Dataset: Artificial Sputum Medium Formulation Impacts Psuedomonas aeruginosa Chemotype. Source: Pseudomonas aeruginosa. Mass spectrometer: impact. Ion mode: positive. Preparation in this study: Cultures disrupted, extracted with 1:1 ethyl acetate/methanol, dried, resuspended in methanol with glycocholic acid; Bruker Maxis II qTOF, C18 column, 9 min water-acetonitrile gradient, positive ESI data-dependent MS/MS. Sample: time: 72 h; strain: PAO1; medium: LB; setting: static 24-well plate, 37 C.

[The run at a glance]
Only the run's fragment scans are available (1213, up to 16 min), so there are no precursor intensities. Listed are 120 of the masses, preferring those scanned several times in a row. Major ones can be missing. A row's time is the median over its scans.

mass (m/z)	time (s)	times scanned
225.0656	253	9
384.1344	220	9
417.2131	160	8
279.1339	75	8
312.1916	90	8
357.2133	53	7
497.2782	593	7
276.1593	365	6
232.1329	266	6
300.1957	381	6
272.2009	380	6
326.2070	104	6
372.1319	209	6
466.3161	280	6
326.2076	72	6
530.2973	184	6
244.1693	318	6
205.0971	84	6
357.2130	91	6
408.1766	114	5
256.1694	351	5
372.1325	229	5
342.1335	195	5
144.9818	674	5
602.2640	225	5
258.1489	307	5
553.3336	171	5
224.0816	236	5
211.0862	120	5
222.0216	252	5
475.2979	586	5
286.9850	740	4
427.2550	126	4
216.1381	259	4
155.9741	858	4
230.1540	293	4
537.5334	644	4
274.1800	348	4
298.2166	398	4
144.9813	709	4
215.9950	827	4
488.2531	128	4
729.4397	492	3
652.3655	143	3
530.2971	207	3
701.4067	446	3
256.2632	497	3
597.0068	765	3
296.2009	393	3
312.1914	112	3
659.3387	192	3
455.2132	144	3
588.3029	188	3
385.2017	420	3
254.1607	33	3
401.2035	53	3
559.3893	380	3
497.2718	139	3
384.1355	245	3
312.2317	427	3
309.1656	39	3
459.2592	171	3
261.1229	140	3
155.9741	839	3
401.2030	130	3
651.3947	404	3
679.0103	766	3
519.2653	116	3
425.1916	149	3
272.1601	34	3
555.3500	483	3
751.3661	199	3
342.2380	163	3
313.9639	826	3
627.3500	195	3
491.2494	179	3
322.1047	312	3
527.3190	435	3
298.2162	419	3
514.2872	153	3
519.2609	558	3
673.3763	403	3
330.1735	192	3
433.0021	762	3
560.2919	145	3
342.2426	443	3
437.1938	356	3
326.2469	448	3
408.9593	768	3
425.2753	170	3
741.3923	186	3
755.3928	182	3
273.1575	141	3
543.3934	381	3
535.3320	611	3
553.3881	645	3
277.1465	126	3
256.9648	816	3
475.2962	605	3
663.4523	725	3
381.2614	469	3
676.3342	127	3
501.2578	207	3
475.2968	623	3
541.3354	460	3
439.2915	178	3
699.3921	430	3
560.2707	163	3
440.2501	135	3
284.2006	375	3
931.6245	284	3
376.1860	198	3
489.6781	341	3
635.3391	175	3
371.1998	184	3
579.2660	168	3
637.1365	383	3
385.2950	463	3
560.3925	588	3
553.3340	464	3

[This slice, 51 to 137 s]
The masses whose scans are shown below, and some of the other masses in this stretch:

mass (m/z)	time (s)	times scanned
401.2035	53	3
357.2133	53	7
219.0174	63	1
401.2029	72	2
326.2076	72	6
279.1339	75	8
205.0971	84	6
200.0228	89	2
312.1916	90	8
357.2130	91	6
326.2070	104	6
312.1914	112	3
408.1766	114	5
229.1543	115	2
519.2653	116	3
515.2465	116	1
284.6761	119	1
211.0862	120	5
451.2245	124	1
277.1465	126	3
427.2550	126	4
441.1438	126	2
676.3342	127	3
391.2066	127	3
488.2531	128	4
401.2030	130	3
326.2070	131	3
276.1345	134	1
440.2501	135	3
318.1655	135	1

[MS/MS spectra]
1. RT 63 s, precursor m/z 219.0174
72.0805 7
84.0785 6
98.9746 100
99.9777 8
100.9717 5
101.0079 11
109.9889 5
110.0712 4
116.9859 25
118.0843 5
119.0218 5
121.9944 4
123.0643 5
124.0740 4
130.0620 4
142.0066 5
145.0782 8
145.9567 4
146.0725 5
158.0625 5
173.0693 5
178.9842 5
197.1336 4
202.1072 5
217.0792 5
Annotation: Likely inorganic or metal-containing ion. This scan alone may not settle the call.

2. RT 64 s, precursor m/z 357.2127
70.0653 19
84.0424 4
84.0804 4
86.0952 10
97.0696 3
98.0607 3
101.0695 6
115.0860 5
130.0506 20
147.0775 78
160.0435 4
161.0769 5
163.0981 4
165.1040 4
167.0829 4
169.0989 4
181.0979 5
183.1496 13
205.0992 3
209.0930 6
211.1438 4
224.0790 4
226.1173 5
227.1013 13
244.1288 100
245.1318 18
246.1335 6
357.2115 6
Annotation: Tentatively Ile-Pro-Gln, CCC(C)C(N)C(=O)N1CCCC1C(=O)NC(CCC(N)=O)C(=O)O or a related isomer (C16H28N4O5, [M+H]+).
Peak formulas, by exact mass:
70.0653 C4H8N+
84.0804 C5H10N+
115.0860 C5H11N2O+
163.0981 C8H11N4+ (C8H18O5 lost)
183.1496 C10H19N2O+ (C6H10N2O4 lost)
211.1438 C11H19N2O2+ (C5H10N2O3 lost)
226.1173 C10H16N3O3+ (C6H13NO2 lost)
227.1013 C10H15N2O4+ (C6H14N2O lost)
244.1288 C10H18N3O4+ (C6H11NO lost)
357.2115 C16H29N4O5+ (precursor)
Chance of each structure for C16H28N4O5 [M+H]+:
38% Ile-Pro-Gln, CCC(C)C(N)C(=O)N1CCCC1C(=O)NC(CCC(N)=O)C(=O)O
20% Leu-Pro-Gln, CC(C)CC(N)C(=O)N1CCCC1C(=O)NC(CCC(N)=O)C(=O)O
42% other

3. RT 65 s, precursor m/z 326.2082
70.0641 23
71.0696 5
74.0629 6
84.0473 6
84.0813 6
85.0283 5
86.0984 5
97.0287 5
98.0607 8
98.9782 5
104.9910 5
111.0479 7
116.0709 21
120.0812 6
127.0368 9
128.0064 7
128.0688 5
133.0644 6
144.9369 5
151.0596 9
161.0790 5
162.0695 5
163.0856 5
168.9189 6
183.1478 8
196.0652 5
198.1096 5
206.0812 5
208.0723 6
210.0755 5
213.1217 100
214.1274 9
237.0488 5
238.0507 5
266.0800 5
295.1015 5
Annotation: Ion formula C16H28N3O4+; adduct and structure open. This scan alone may not settle the call.

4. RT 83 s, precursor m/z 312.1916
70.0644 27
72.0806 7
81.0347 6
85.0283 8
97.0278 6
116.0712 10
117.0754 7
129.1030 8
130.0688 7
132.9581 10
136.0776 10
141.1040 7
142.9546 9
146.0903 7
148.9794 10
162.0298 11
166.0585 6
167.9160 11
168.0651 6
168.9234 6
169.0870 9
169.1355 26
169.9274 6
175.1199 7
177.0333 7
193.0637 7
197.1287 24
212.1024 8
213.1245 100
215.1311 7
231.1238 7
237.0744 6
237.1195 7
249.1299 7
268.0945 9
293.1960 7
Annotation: Tentative composition C15H26N3O4+.

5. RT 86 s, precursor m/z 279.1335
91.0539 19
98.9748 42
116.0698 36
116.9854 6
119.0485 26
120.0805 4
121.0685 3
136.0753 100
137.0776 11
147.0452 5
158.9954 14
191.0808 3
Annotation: Tentatively tyrosyl-proline, NC(Cc1ccc(O)cc1)C(=O)N1CCCC1C(=O)O or a related isomer (C14H18N2O4, [M+H]+). Likely class: Carboxylic acids and derivatives.
Peak formulas, by exact mass:
91.0539 C7H7+ (C7H12N2O4 lost)
116.0698 C5H10NO2+ (C9H9NO2 lost)
119.0485 C8H7O+ (C6H12N2O3 lost)
120.0805 C8H10N+ (C6H9NO4 lost)
136.0753 C8H10NO+ (C6H9NO3 lost)

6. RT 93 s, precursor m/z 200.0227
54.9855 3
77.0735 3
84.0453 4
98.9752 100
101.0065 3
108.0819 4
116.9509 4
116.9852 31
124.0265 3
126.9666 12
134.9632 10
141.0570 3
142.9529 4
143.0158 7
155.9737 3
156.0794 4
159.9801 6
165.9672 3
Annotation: Likely inorganic or metal-containing ion.

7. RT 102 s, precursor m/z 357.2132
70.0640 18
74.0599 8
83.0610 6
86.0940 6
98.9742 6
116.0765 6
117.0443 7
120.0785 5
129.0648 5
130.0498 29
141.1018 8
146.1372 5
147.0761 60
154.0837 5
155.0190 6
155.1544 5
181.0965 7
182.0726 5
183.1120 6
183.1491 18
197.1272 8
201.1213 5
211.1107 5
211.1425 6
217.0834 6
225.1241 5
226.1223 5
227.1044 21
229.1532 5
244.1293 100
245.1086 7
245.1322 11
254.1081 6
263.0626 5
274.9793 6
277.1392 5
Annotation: Tentatively Ile-Pro-Gln, CCC(C)C(N)C(=O)N1CCCC1C(=O)NC(CCC(N)=O)C(=O)O or a related isomer (C16H28N4O5, [M+H]+).
Peak formulas, by exact mass:
70.0640 C4H8N+
74.0599 C3H8NO+
83.0610 C4H7N2+
117.0443 C7H5N2+
129.0648 C5H9N2O2+
130.0498 C5H8NO3+
141.1018 C7H13N2O+
147.0761 C5H11N2O3+
155.0190 C4H3N4O3+
155.1544 C9H19N2+
181.0965 C9H13N2O2+ (C7H16N2O3 lost)
183.1120 C9H15N2O2+ (C7H14N2O3 lost)
183.1491 C10H19N2O+ (C6H10N2O4 lost)
197.1272 C10H17N2O2+ (C6H12N2O3 lost)
226.1223 C15H16NO+
227.1044 C13H13N3O+•
229.1532 C11H21N2O3+ (C5H8N2O2 lost)
244.1293 C10H18N3O4+ (C6H11NO lost)
Chance of each structure for C16H28N4O5 [M+H]+:
38% Ile-Pro-Gln, CCC(C)C(N)C(=O)N1CCCC1C(=O)NC(CCC(N)=O)C(=O)O
20% Leu-Pro-Gln, CC(C)CC(N)C(=O)N1CCCC1C(=O)NC(CCC(N)=O)C(=O)O
42% other

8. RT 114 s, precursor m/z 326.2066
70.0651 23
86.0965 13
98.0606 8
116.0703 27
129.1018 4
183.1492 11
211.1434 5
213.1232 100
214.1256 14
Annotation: Tentatively Ile-Pro-Pro, CCC(C)C(N)C(=O)N1CCCC1C(=O)N1CCCC1C(=O)O or a related isomer (C16H27N3O4, [M+H]+). Likely class: Polypeptides.
Peak formulas, by exact mass:
70.0651 C4H8N+
86.0965 C5H12N+
98.0606 C5H8NO+
116.0703 C5H10NO2+
129.1018 C6H13N2O+ (C10H15NO3 lost)
183.1492 C10H19N2O+ (C6H9NO3 lost)
211.1434 C11H19N2O2+ (C5H9NO2 lost)
213.1232 C10H17N2O3+ (C6H11NO lost)
Chance of each structure for C16H27N3O4 [M+H]+:
34% Ile-Pro-Pro, CCC(C)C(N)C(=O)N1CCCC1C(=O)N1CCCC1C(=O)O
30% Leu-Pro-Pro, CC(C)CC(N)C(=O)N1CCCC1C(=O)N1CCCC1C(=O)O
36% other

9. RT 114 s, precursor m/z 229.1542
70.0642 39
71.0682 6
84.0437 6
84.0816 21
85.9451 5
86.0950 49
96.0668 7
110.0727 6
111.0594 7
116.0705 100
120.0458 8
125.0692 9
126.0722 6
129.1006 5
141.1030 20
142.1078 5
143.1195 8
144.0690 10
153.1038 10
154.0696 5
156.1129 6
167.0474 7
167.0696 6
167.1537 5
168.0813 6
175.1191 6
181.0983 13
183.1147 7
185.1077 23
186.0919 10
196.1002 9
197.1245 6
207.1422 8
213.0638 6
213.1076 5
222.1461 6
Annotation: Ion C11H21N2O3+, likely [M+H]+ of C11H20N2O3; structure open.

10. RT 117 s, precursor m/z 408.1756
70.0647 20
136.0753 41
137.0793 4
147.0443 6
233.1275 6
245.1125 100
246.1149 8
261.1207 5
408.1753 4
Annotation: [M+H]+ of C19H25N3O7; probably Tyr-Pro-Glu, NC(Cc1ccc(O)cc1)C(=O)N1CCCC1C(=O)NC(CCC(=O)O)C(=O)O or a near isomer. Likely class: Polypeptides.
Peak formulas, by exact mass:
70.0647 C4H8N+
136.0753 C8H10NO+
147.0443 C9H7O2+
233.1275 C13H17N2O2+ (C6H9NO5 lost)
245.1125 C10H17N2O5+ (C9H9NO2 lost)
408.1753 C19H26N3O7+ (precursor)

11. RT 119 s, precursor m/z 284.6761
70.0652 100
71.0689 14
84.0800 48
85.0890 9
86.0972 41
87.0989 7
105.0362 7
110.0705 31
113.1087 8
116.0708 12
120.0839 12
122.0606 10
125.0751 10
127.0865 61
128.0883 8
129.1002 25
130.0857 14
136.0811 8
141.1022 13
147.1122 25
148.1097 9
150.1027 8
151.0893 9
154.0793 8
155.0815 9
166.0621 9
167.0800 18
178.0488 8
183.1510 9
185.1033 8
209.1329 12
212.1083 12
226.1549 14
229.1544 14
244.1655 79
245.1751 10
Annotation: Small ions: 84.0800 C5H10N+, 70.0652 C4H8N+. Often a marker: 84.0800 (lysine or pipecolate immonium), 70.0652 (proline immonium); isomers are possible. No formula scored well. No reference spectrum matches.

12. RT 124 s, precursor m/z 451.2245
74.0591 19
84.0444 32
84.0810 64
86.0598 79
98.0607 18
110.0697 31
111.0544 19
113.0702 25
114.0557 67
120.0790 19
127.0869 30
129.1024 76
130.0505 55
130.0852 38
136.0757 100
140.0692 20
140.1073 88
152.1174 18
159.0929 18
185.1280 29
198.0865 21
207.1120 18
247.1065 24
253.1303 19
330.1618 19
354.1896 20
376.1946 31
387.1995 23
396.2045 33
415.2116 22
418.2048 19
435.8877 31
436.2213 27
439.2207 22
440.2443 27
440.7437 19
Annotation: Small ions: 152.1174 C8H14N3+, 140.1073 C8H14NO+, 136.0757 C8H10NO+, 129.1024 C6H13N2O+, 127.0869 C6H11N2O+, 113.0702 C5H9N2O+, 111.0544 C5H7N2O+, 86.0598 C4H8NO+, 84.0810 C5H10N+, 84.0444 C4H6NO+. Often a marker: 136.0757 (tyrosine immonium), 84.0810 (lysine or pipecolate immonium), 84.0444 (glutamate or glutamine fragment); isomers are possible. No formula scored well. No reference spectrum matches.

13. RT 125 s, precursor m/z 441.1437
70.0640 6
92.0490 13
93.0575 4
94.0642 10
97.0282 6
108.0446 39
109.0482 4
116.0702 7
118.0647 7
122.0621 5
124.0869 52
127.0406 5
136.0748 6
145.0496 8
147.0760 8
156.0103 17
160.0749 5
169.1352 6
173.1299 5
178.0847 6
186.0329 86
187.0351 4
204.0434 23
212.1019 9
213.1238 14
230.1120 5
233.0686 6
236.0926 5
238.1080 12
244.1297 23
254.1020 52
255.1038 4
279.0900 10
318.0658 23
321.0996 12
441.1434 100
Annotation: Likely Cc1cc(C)nc(NS(=O)(=O)c2ccc(NC3OC(CO)C(O)C(O)C3O)cc2)n1 (C18H24N4O7S, [M+H]+). Likely class: Benzene and substituted derivatives.
Peak formulas, by exact mass:
70.0640 C4H8N+
92.0490 C6H6N+
94.0642 C6H8N+
97.0282 C5H5O2+
108.0446 C6H6NO+
116.0702 C5H10NO2+
118.0647 C8H8N+
124.0869 C6H10N3+ (*Nc1nc(C)cc(C)n1)
136.0748 C8H10NO+
147.0760 C5H11N2O3+
156.0103 C6H6NO2S+
160.0749 C10H10NO+
212.1019 C9H14N3O3+
213.1238 C10H17N2O3+
254.1020 C12H16NO5+ (*c1ccc(NC2OC(CO)C(O)C(O)C2O)cc1)
279.0900 C12H15N4O2S+ (*Nc1ccc(S(=O)(=O)Nc2nc(C)cc(C)n2)cc1)
318.0658 C15H14N2O4S+•
441.1434 C18H25N4O7S+ (precursor)
Chance of each structure for C18H24N4O7S [M+H]+:
76% Cc1cc(C)nc(NS(=O)(=O)c2ccc(NC3OC(CO)C(O)C(O)C3O)cc2)n1
24% other

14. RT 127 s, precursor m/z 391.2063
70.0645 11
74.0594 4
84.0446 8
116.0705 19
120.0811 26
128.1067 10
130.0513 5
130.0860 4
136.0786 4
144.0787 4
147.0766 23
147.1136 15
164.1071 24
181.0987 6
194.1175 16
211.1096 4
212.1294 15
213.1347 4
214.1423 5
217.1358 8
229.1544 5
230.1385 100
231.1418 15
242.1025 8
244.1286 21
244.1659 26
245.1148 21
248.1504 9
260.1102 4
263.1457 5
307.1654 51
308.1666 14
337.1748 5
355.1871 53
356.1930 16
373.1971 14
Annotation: Ion C17H31N2O8+, likely [M+H]+ of C17H30N2O8; structure open. Likely class: Carboxylic acids and derivatives. This scan alone may not settle the call.
Peak formulas, by exact mass:
70.0645 C4H8N+
74.0594 C3H8NO+
84.0446 C4H6NO+
116.0705 C5H10NO2+
120.0811 C8H10N+
128.1067 C7H14NO+
130.0860 C6H12NO2+
147.0766 C5H11N2O3+
164.1071 C10H14NO+
194.1175 C11H16NO2+ (C6H15NO6 lost)
212.1294 C14H16N2+•
214.1423 C11H20NO3+ (C6H11NO5 lost)
229.1544 C11H21N2O3+ (C6H10O5 lost)
230.1385 C11H20NO4+ (C6H11NO4 lost)
242.1025 C11H16NO5+ (C6H15NO3 lost)
307.1654 C16H23N2O4+
337.1748 C17H25N2O5+ (3 H2O lost)
373.1971 C17H29N2O7+ (H2O lost)

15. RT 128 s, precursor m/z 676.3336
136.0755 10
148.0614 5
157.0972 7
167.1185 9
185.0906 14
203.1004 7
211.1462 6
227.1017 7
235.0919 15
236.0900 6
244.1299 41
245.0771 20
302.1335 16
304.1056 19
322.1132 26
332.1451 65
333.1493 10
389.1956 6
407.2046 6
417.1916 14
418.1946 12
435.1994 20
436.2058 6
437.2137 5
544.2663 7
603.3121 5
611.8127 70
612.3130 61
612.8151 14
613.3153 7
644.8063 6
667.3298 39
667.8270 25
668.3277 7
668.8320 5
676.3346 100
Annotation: Small ions: 157.0972 C7H13N2O2+, 148.0614 C6H6N5+, 136.0755 C8H10NO+. No formula scored well. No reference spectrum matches.

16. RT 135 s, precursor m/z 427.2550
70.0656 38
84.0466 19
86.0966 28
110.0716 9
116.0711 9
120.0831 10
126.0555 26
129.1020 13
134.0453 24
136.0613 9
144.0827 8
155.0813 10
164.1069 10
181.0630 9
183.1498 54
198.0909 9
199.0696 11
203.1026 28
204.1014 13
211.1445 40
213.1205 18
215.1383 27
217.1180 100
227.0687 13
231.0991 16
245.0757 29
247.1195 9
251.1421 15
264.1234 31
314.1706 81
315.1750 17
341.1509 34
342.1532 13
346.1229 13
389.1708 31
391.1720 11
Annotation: Ion C20H35N4O6+, likely [M+H]+ of C20H34N4O6; structure open. Likely class: Polypeptides.
Peak formulas, by exact mass:
70.0656 C4H8N+
86.0966 C5H12N+
110.0716 C5H8N3+
116.0711 C5H10NO2+
126.0555 C6H8NO2+
129.1020 C6H13N2O+
134.0453 C4H8NO4+
155.0813 C7H11N2O2+
164.1069 C10H14NO+
183.1498 C10H19N2O+
198.0909 C13H12NO+
203.1026 C8H15N2O4+
204.1014 C12H14NO2+
211.1445 C11H19N2O2+
215.1383 C10H19N2O3+
217.1180 C9H17N2O4+
227.0687 C12H9N3O2+•
231.0991 C12H13N3O2+•
245.0757 C9H13N2O6+ (C11H22N2 lost)
251.1421 C18H19O+
264.1234 C14H18NO4+ (C6H17N3O2 lost)
314.1706 C14H24N3O5+ (C6H11NO lost)
Chance of each structure for C20H34N4O6 [M+H]+:
6% CCC(C)C(N)C(=O)N1CCCC1C(=O)N1CCCC1C(=O)NC(C(=O)O)C(C)O (in silico)
4% CC(C)CC(N)C(=O)N1CCCC1C(=O)N1CCCC1C(=O)NC(C(=O)O)C(C)O (in silico)
90% other

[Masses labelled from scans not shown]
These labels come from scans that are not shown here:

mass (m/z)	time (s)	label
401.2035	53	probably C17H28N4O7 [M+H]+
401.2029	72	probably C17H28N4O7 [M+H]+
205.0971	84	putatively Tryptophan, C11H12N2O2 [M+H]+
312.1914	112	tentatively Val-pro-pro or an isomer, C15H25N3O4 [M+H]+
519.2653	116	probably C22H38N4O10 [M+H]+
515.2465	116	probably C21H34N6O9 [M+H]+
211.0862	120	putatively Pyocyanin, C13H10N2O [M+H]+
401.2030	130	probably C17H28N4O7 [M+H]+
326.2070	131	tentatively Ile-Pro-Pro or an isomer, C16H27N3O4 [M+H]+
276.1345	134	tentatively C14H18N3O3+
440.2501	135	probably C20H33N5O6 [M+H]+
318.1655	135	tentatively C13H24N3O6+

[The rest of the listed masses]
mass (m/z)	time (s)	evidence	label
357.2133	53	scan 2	tentatively Ile-Pro-Gln or an isomer, C16H28N4O5 [M+H]+
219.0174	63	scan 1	probably an inorganic or metal-containing ion
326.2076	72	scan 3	probably C16H28N3O4+
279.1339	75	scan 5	tentatively tyrosyl-proline or an isomer, C14H18N2O4 [M+H]+
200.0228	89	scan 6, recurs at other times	probably an inorganic or metal-containing ion (perhaps background, or a peak's tail)
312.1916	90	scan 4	tentatively C15H26N3O4+
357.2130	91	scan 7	tentatively Ile-Pro-Gln or an isomer, C16H28N4O5 [M+H]+
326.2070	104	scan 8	tentatively Ile-Pro-Pro or an isomer, C16H27N3O4 [M+H]+
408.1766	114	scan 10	likely Tyr-Pro-Glu or an isomer, C19H25N3O7 [M+H]+
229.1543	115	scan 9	probably C11H20N2O3 [M+H]+
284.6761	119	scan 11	unknown
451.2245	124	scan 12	unknown
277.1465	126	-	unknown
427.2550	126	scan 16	probably C20H34N4O6 [M+H]+
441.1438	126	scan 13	likely Cc1cc(C)nc(NS(=O)(=O)c2ccc(NC3OC(CO)C(O)C(O)C3O)cc2)n1, C18H24N4O7S [M+H]+
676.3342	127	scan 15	unknown
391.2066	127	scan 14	probably C17H30N2O8 [M+H]+
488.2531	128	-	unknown